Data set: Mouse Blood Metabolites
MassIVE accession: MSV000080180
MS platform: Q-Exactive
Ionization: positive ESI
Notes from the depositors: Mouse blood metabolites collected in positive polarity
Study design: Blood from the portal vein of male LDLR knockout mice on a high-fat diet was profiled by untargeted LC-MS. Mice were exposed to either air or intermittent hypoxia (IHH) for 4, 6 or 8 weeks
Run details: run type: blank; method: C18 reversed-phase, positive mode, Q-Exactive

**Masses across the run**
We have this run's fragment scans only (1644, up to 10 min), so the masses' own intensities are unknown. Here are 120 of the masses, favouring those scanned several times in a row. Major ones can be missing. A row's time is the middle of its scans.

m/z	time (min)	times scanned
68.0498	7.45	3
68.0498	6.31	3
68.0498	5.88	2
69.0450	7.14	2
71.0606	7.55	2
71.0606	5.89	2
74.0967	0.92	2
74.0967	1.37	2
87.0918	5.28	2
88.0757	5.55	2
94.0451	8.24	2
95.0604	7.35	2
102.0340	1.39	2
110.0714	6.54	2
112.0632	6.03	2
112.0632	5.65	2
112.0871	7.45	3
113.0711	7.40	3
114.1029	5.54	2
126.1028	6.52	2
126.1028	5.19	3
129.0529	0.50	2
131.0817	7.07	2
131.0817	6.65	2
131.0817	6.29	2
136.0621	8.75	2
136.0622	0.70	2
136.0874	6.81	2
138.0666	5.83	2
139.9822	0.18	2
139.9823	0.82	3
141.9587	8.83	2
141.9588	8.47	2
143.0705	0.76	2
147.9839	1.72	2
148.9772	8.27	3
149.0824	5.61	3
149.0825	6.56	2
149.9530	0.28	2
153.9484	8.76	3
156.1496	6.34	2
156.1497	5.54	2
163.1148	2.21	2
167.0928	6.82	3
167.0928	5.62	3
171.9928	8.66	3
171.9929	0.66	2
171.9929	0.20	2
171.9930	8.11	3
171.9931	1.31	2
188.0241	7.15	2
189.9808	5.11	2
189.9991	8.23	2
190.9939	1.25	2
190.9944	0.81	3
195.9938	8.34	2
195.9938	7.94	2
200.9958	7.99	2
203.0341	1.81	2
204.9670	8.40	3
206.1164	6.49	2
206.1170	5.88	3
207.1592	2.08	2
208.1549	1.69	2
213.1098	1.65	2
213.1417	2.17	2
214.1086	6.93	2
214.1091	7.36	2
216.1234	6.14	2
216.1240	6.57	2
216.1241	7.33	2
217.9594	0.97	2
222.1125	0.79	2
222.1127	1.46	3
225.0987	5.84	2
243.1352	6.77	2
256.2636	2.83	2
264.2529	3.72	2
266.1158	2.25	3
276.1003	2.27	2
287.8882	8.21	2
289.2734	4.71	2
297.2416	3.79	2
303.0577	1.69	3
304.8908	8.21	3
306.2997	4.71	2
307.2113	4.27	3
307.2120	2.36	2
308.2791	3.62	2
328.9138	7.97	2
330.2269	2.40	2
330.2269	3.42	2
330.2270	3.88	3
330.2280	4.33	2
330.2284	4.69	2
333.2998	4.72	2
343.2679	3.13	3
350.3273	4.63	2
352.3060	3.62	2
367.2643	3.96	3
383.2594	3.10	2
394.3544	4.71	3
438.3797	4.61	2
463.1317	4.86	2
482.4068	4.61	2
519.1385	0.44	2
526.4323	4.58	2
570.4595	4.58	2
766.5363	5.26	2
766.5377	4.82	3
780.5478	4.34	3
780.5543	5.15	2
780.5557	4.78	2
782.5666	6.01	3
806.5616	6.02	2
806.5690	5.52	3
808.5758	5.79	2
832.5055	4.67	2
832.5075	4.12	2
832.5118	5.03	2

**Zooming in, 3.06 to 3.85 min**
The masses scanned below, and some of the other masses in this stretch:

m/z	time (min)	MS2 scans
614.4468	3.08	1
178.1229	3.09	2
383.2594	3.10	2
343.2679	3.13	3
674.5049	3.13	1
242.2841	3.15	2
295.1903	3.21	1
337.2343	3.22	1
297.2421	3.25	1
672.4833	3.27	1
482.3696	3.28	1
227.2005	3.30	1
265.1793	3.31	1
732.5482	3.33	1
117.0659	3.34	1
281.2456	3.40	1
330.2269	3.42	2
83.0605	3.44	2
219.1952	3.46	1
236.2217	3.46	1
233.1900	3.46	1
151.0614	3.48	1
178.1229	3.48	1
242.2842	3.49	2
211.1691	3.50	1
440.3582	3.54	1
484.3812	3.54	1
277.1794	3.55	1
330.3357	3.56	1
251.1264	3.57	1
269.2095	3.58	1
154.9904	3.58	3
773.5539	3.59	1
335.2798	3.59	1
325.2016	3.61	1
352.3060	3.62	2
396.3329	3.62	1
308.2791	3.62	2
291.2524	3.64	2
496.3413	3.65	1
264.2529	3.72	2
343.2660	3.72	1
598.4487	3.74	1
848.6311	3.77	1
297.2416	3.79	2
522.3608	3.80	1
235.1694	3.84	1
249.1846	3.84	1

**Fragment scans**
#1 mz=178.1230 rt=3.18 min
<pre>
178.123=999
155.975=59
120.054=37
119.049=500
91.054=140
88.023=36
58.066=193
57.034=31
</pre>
The ion is C11H16NO+. (p = 1.00).
Possible structures for C11H16NO [M]+ (probability): (3-formylphenyl)methyl-trimethylazanium, C[N+](C)(C)Cc1cccc(C=O)c1 (34%) | (2-formylphenyl)methyl-trimethylazanium, C[N+](C)(C)Cc1ccccc1C=O (27%) | trimethyl(phenacyl)azanium, C[N+](C)(C)CC(=O)c1ccccc1 (16%) | (4-formylphenyl)methyl-trimethylazanium, C[N+](C)(C)Cc1ccc(C=O)cc1 (4%) | other (19%)
Peaks: 57.034 = C3H5O+ | 58.066 = C3H8N+ | 91.054 = C7H7+ | 119.049 = C8H7O+ | 178.123 = C11H16NO+ (precursor)

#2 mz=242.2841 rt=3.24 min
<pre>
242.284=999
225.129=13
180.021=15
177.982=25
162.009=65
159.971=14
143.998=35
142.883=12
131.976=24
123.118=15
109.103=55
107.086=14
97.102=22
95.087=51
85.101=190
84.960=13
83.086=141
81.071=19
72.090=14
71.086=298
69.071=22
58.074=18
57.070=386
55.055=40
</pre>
The ion is C16H36N+. (p = 1.00).
Peaks: 55.055 = C4H7+ | 57.070 = C4H9+ | 69.071 = C5H9+ | 71.086 = C5H11+ | 83.086 = C6H11+ | 85.101 = C6H13+ | 97.102 = C7H13+ | 242.284 = C16H36N+ (precursor)

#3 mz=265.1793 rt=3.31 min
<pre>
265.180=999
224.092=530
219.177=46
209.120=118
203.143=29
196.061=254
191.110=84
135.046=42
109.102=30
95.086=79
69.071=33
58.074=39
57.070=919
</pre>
Likely formula C16H24O3 ([M+H]+, ion C16H25O3+). (p = 0.96).
Possible structures for C16H24O3 [M+H]+ (probability): 2-(3,5-ditert-butyl-4-hydroxyphenyl)acetic acid, CC(C)(C)c1cc(CC(=O)O)cc(C(C)(C)C)c1O (9%) | 1-(3,5-ditert-butyl-4-hydroxyphenyl)-2-hydroxyethanone, CC(C)(C)c1cc(C(=O)CO)cc(C(C)(C)C)c1O (in silico) (3%) | other (88%)
Peaks: 57.070 = C4H9+ | 95.086 = C7H11+ | 135.046 = C8H7O2+ | 219.177 = C15H23O+ | 265.180 = C16H25O3+ (precursor)

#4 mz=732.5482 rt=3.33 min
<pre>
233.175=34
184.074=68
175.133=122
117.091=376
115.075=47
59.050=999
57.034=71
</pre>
[M+NH4]+ of C36H74O13: PPG (12), CC(O)COC(C)COC(C)COC(C)COC(C)COC(C)COC(C)COC(C)COC(C)COC(C)COC(C)COC(C)CO. (p = 0.95).
Possible structures for C36H74O13 [M+NH4]+ (probability): PPG (12), CC(O)COC(C)COC(C)COC(C)COC(C)COC(C)COC(C)COC(C)COC(C)COC(C)COC(C)COC(C)CO (95%) | other (5%)
Peaks: 57.034 = C3H5O+ | 59.050 = C3H7O+ | 115.075 = C6H11O2+ | 117.091 = C6H13O2+ | 175.133 = C9H19O3+

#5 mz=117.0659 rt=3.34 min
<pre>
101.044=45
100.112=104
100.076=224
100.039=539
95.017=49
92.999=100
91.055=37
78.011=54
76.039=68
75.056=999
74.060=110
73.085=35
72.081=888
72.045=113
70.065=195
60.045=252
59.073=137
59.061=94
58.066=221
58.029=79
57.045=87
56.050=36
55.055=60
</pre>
Likely formula C4H8N2O2 ([M+H]+, ion C4H9N2O2+). (p = 0.91).
Peaks: 57.045 = C2H5N2+ | 58.029 = C2H4NO+ | 58.066 = C3H8N+ | 59.061 = C2H7N2+ | 60.045 = C2H6NO+ | 72.045 = C3H6NO+ | 74.060 = C3H8NO+ | 75.056 = C2H7N2O+ | 76.039 = C2H6NO2+ | 100.039 = C4H6NO2+

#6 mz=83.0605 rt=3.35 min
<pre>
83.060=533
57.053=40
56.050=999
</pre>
Likely formula C4H6N2 ([M+H]+, ion C4H7N2+). (p = 0.95).
Possible structures for C4H6N2 [M+H]+ (probability): Fomepizole, Cc1cn[nH]c1 (39%) | 4-methylimidazole, Cc1cnc[nH]1 (9%) | other (52%)
Peaks: 56.050 = C3H6N+ | 83.060 = C4H7N2+ (precursor)

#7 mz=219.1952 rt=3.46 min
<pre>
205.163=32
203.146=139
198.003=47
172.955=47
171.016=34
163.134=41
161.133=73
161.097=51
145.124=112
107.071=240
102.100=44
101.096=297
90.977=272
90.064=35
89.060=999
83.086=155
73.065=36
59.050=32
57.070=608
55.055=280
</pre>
The ion is C12H27O3+. (p = 1.00).
Peaks: 55.055 = C4H7+ | 57.070 = C4H9+ | 83.086 = C6H11+ | 101.096 = C6H13O+ | 107.071 = C4H11O3+ | 145.124 = C8H17O2+ | 163.134 = C8H19O3+

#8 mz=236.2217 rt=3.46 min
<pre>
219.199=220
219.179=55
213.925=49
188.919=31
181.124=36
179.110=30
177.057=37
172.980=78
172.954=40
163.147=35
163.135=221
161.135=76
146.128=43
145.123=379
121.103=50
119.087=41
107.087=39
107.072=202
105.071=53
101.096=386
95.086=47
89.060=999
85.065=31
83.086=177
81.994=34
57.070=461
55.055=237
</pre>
Likely 1-[2-(2-butoxyethoxy)ethoxy]butane, CCCCOCCOCCOCCCC (C12H26O3, [M+NH4]+). (p = 0.75). Class: Organooxygen compounds.
Possible structures for C12H26O3 [M+NH4]+ (probability): 1-[2-(2-butoxyethoxy)ethoxy]butane, CCCCOCCOCCOCCCC (75%) | other (25%)
Peaks: 55.055 = C4H7+ | 57.070 = C4H9+ | 83.086 = C6H11+ | 95.086 = C7H11+ | 101.096 = C6H13O+ | 107.072 = C4H11O3+ | 121.103 = C9H13+ | 163.135 = C8H19O3+

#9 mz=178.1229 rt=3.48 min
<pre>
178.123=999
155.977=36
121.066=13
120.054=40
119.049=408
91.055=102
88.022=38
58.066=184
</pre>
The ion is C11H16NO+. (p = 1.00).
Possible structures for C11H16NO [M]+ (probability): (3-formylphenyl)methyl-trimethylazanium, C[N+](C)(C)Cc1cccc(C=O)c1 (34%) | (2-formylphenyl)methyl-trimethylazanium, C[N+](C)(C)Cc1ccccc1C=O (27%) | trimethyl(phenacyl)azanium, C[N+](C)(C)CC(=O)c1ccccc1 (16%) | (4-formylphenyl)methyl-trimethylazanium, C[N+](C)(C)Cc1ccc(C=O)cc1 (4%) | other (19%)
Peaks: 58.066 = C3H8N+ | 91.055 = C7H7+ | 119.049 = C8H7O+ | 178.123 = C11H16NO+ (precursor)

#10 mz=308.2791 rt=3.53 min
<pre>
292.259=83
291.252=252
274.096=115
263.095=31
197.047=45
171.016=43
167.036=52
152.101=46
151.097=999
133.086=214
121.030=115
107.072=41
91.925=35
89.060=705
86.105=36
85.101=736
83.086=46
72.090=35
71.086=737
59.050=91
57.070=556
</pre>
Likely formula C16H34O4 ([M+NH4]+, ion C16H38NO4+). (p = 0.95).
Possible structures for C16H34O4 [M+NH4]+ (probability): 2-[2-(2-decoxyethoxy)ethoxy]ethanol, CCCCCCCCCCOCCOCCOCCO (49%) | 2-[2-[2-(8-methylnonoxy)ethoxy]ethoxy]ethanol, CC(C)CCCCCCCOCCOCCOCCO (14%) | 2-[2-[2-(3-methylnonoxy)ethoxy]ethoxy]ethanol, CCCCCCC(C)CCOCCOCCOCCO (6%) | 2-[2-[2-(7-methylnonoxy)ethoxy]ethoxy]ethanol, CCC(C)CCCCCCOCCOCCOCCO (4%) | other (27%)
Peaks: 57.070 = C4H9+ | 59.050 = C3H7O+ | 71.086 = C5H11+ | 83.086 = C6H11+ | 85.101 = C6H13+ | 107.072 = C4H11O3+ | 151.097 = C6H15O4+ | 291.252 = C16H35O4+

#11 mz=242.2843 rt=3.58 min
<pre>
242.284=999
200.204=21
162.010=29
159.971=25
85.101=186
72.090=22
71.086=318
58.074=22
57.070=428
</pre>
The ion is C16H36N+. (p = 1.00).
Peaks: 57.070 = C4H9+ | 71.086 = C5H11+ | 85.101 = C6H13+ | 242.284 = C16H36N+ (precursor)

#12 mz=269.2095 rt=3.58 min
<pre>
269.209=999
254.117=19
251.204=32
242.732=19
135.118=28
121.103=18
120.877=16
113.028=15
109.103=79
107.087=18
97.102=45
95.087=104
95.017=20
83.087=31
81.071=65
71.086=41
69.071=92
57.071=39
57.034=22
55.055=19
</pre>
Likely formula C14H30O3 ([M+Na]+, ion C14H30NaO3+). This ion alone may not settle the call. (p = 0.91).
Peaks: 55.055 = C4H7+ | 57.034 = C3H5O+ | 57.071 = C4H9+ | 69.071 = C5H9+ | 71.086 = C5H11+ | 81.071 = C6H9+ | 83.087 = C6H11+ | 95.087 = C7H11+ | 97.102 = C7H13+ | 107.087 = C8H11+ | 109.103 = C8H13+ | 121.103 = C9H13+ | 135.118 = C10H15+ | 269.209 = C14H30NaO3+ (precursor)

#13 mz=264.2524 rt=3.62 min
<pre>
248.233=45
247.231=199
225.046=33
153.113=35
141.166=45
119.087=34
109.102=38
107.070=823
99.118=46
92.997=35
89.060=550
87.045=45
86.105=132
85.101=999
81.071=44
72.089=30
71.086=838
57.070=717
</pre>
Likely formula C14H30O3 ([M+NH4]+, ion C14H34NO3+). (p = 0.95).
Possible structures for C14H30O3 [M+NH4]+ (probability): 2-(2-decoxyethoxy)ethanol, CCCCCCCCCCOCCOCCO (24%) | 2-[2-(8-methylnonoxy)ethoxy]ethanol, CC(C)CCCCCCCOCCOCCO (8%) | 2-[2-(7-methylnonoxy)ethoxy]ethanol, CCC(C)CCCCCCOCCOCCO (4%) | other (64%)
Peaks: 57.070 = C4H9+ | 71.086 = C5H11+ | 81.071 = C6H9+ | 85.101 = C6H13+ | 87.045 = C4H7O2+ | 99.118 = C7H15+ | 107.070 = C4H11O3+ | 141.166 = C10H21+

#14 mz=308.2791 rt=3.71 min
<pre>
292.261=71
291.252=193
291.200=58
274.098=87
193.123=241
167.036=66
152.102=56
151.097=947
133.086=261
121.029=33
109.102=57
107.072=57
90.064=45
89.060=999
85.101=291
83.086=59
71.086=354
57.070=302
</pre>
Likely formula C16H34O4 ([M+NH4]+, ion C16H38NO4+). (p = 0.95). Class: Organooxygen compounds.
Possible structures for C16H34O4 [M+NH4]+ (probability): 2-[2-(2-decoxyethoxy)ethoxy]ethanol, CCCCCCCCCCOCCOCCOCCO (49%) | 2-[2-[2-(8-methylnonoxy)ethoxy]ethoxy]ethanol, CC(C)CCCCCCCOCCOCCOCCO (14%) | 2-[2-[2-(3-methylnonoxy)ethoxy]ethoxy]ethanol, CCCCCCC(C)CCOCCOCCOCCO (6%) | 2-[2-[2-(7-methylnonoxy)ethoxy]ethoxy]ethanol, CCC(C)CCCCCCOCCOCCOCCO (4%) | other (27%)
Peaks: 57.070 = C4H9+ | 71.086 = C5H11+ | 83.086 = C6H11+ | 85.101 = C6H13+ | 107.072 = C4H11O3+ | 109.102 = C8H13+ | 151.097 = C6H15O4+ | 291.252 = C16H35O4+

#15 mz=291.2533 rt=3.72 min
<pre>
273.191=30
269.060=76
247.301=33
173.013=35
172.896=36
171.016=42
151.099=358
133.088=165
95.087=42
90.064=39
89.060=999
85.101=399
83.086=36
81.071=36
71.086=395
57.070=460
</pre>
Appears at about the same time as scan 10, and the two masses fit one molecule, C16H34O4, as [M+NH4]+ there and [M+H]+ here. [M+H]+ of C16H34O4; probably 2-[2-(2-decoxyethoxy)ethoxy]ethanol, CCCCCCCCCCOCCOCCOCCO or a near isomer. (p = 0.72). Class: Organooxygen compounds.
Peaks: 57.070 = C4H9+ | 71.086 = C5H11+ | 85.101 = C6H13+ | 95.087 = C7H11+

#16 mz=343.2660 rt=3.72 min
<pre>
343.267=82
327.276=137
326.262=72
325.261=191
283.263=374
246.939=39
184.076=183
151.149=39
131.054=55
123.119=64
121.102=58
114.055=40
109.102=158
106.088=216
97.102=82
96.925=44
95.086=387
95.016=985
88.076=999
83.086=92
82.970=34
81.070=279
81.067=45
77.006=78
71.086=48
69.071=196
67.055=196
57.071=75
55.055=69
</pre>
Fragments with one fitting formula: 123.119 C9H15+, 121.102 C9H13+, 109.102 C8H13+, 106.088 C4H12NO2+, 97.102 C7H13+, 88.076 C4H10NO+, 83.086 C6H11+, 69.071 C5H9+, 67.055 C5H7+, 57.071 C4H9+, 55.055 C4H7+. Formula: undetermined. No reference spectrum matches.

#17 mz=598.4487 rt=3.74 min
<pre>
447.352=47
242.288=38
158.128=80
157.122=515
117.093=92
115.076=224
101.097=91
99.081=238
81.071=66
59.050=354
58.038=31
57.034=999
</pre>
Likely formula C30H60O10 ([M+NH4]+, ion C30H64NO10+). (p = 0.95).
Possible structures for C30H60O10 [M+NH4]+ (probability): C=CCOCC(C)OCC(C)OCC(C)OCC(C)OCC(C)OCC(C)OCC(C)OCC(C)OCC(C)O (in silico) (18%) | C=CCOC(C)COC(C)COC(C)COC(C)COC(C)COC(C)COC(C)COC(C)COC(C)CO (in silico) (5%) | other (77%)
Peaks: 57.034 = C3H5O+ | 59.050 = C3H7O+ | 81.071 = C6H9+ | 99.081 = C6H11O+ | 101.097 = C6H13O+ | 115.076 = C6H11O2+ | 117.093 = C6H13O2+ | 157.122 = C9H17O2+

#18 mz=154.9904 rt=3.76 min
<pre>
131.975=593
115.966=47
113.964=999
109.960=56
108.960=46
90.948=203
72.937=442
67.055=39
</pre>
Likely inorganic or metal-containing ion. (p = 0.80)

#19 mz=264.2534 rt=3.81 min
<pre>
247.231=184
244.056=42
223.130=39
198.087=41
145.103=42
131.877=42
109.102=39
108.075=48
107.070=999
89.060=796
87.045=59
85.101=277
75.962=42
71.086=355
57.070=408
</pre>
Likely formula C14H30O3 ([M+NH4]+, ion C14H34NO3+). (p = 0.95).
Possible structures for C14H30O3 [M+NH4]+ (probability): 2-(2-decoxyethoxy)ethanol, CCCCCCCCCCOCCOCCO (24%) | 2-[2-(8-methylnonoxy)ethoxy]ethanol, CC(C)CCCCCCCOCCOCCO (8%) | 2-[2-(7-methylnonoxy)ethoxy]ethanol, CCC(C)CCCCCCOCCOCCO (4%) | other (64%)
Peaks: 57.070 = C4H9+ | 71.086 = C5H11+ | 85.101 = C6H13+ | 87.045 = C4H7O2+ | 107.070 = C4H11O3+

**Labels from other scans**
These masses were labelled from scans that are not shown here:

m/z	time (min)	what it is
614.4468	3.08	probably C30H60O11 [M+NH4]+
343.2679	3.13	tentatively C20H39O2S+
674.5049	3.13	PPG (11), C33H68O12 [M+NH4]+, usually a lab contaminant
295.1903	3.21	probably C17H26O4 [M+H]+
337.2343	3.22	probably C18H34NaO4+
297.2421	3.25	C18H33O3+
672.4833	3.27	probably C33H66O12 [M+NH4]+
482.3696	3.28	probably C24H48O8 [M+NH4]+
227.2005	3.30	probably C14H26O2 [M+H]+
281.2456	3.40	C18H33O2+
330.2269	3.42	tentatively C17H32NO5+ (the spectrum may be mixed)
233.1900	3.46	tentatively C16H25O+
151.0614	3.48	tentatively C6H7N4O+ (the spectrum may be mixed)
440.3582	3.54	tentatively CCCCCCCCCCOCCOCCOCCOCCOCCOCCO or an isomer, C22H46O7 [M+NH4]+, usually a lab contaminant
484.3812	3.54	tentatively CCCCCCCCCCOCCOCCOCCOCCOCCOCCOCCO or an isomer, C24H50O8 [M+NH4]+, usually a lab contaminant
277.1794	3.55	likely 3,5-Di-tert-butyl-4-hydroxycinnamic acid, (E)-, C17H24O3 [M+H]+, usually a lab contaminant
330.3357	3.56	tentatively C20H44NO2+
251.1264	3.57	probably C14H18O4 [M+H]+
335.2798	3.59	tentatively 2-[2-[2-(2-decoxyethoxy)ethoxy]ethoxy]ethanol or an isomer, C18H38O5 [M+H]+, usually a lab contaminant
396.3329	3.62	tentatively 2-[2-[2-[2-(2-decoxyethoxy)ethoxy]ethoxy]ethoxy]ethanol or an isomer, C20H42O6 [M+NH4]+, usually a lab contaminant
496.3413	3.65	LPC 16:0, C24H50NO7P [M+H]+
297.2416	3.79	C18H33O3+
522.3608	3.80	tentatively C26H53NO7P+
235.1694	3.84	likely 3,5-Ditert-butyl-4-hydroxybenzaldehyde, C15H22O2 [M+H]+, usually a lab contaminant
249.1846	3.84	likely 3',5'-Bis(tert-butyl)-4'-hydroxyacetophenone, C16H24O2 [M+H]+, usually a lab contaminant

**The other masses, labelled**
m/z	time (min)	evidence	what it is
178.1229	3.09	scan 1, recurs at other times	C11H16NO+ (perhaps background, or a peak's tail)
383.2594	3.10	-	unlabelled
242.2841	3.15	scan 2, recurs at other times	C16H36N+ (perhaps background, or a peak's tail)
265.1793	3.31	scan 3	probably C16H24O3 [M+H]+
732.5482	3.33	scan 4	PPG (12), C36H74O13 [M+NH4]+, usually a lab contaminant
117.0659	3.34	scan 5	probably C4H8N2O2 [M+H]+
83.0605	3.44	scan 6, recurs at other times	probably C4H6N2 [M+H]+ (perhaps background, or a peak's tail)
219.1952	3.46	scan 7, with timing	probably [M+H]+ of the molecule that gives 236.2217 (likely 1-[2-(2-butoxyethoxy)ethoxy]butane), usually a lab contaminant
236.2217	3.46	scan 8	likely 1-[2-(2-butoxyethoxy)ethoxy]butane, C12H26O3 [M+NH4]+, usually a lab contaminant
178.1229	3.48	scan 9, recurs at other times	C11H16NO+ (perhaps background, or a peak's tail)
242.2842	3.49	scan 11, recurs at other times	C16H36N+ (perhaps background, or a peak's tail)
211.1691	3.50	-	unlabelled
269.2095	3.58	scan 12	probably C14H30O3 [M+Na]+
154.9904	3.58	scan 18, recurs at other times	probably an inorganic or metal-containing ion (perhaps background, or a peak's tail)
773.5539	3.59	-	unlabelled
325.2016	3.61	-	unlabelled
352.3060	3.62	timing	probably [M+NH4]+ of the molecule that gives 335.2798 (C18H38O5), usually a lab contaminant
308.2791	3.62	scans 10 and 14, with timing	probably [M+NH4]+ of the molecule that gives 291.2524 (likely 2-[2-(2-decoxyethoxy)ethoxy]ethanol or an isomer), usually a lab contaminant
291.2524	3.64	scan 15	likely 2-[2-(2-decoxyethoxy)ethoxy]ethanol or an isomer, C16H34O4 [M+H]+, usually a lab contaminant
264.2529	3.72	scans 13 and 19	probably C14H30O3 [M+NH4]+, in a PEG-type series, so probably a contaminant
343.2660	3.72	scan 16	unlabelled
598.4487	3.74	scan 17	probably C30H60O10 [M+NH4]+
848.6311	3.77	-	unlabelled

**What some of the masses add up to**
- At 3.46 min, 2 masses probably come from one molecule, likely 1-[2-(2-butoxyethoxy)ethoxy]butane (C12H26O3), usually a lab contaminant: 236.2217 [M+NH4]+ and 219.1952 [M+H]+.
- At 3.59 min, 2 masses probably come from one molecule, tentatively 2-[2-[2-(2-decoxyethoxy)ethoxy]ethoxy]ethanol or an isomer (C18H38O5), usually a lab contaminant: 335.2798 [M+H]+ and 352.3060 [M+NH4]+.
- At 3.64 min, 2 masses probably come from one molecule, likely 2-[2-(2-decoxyethoxy)ethoxy]ethanol or an isomer (C16H34O4), usually a lab contaminant: 291.2524 [M+H]+ and 308.2791 [M+NH4]+.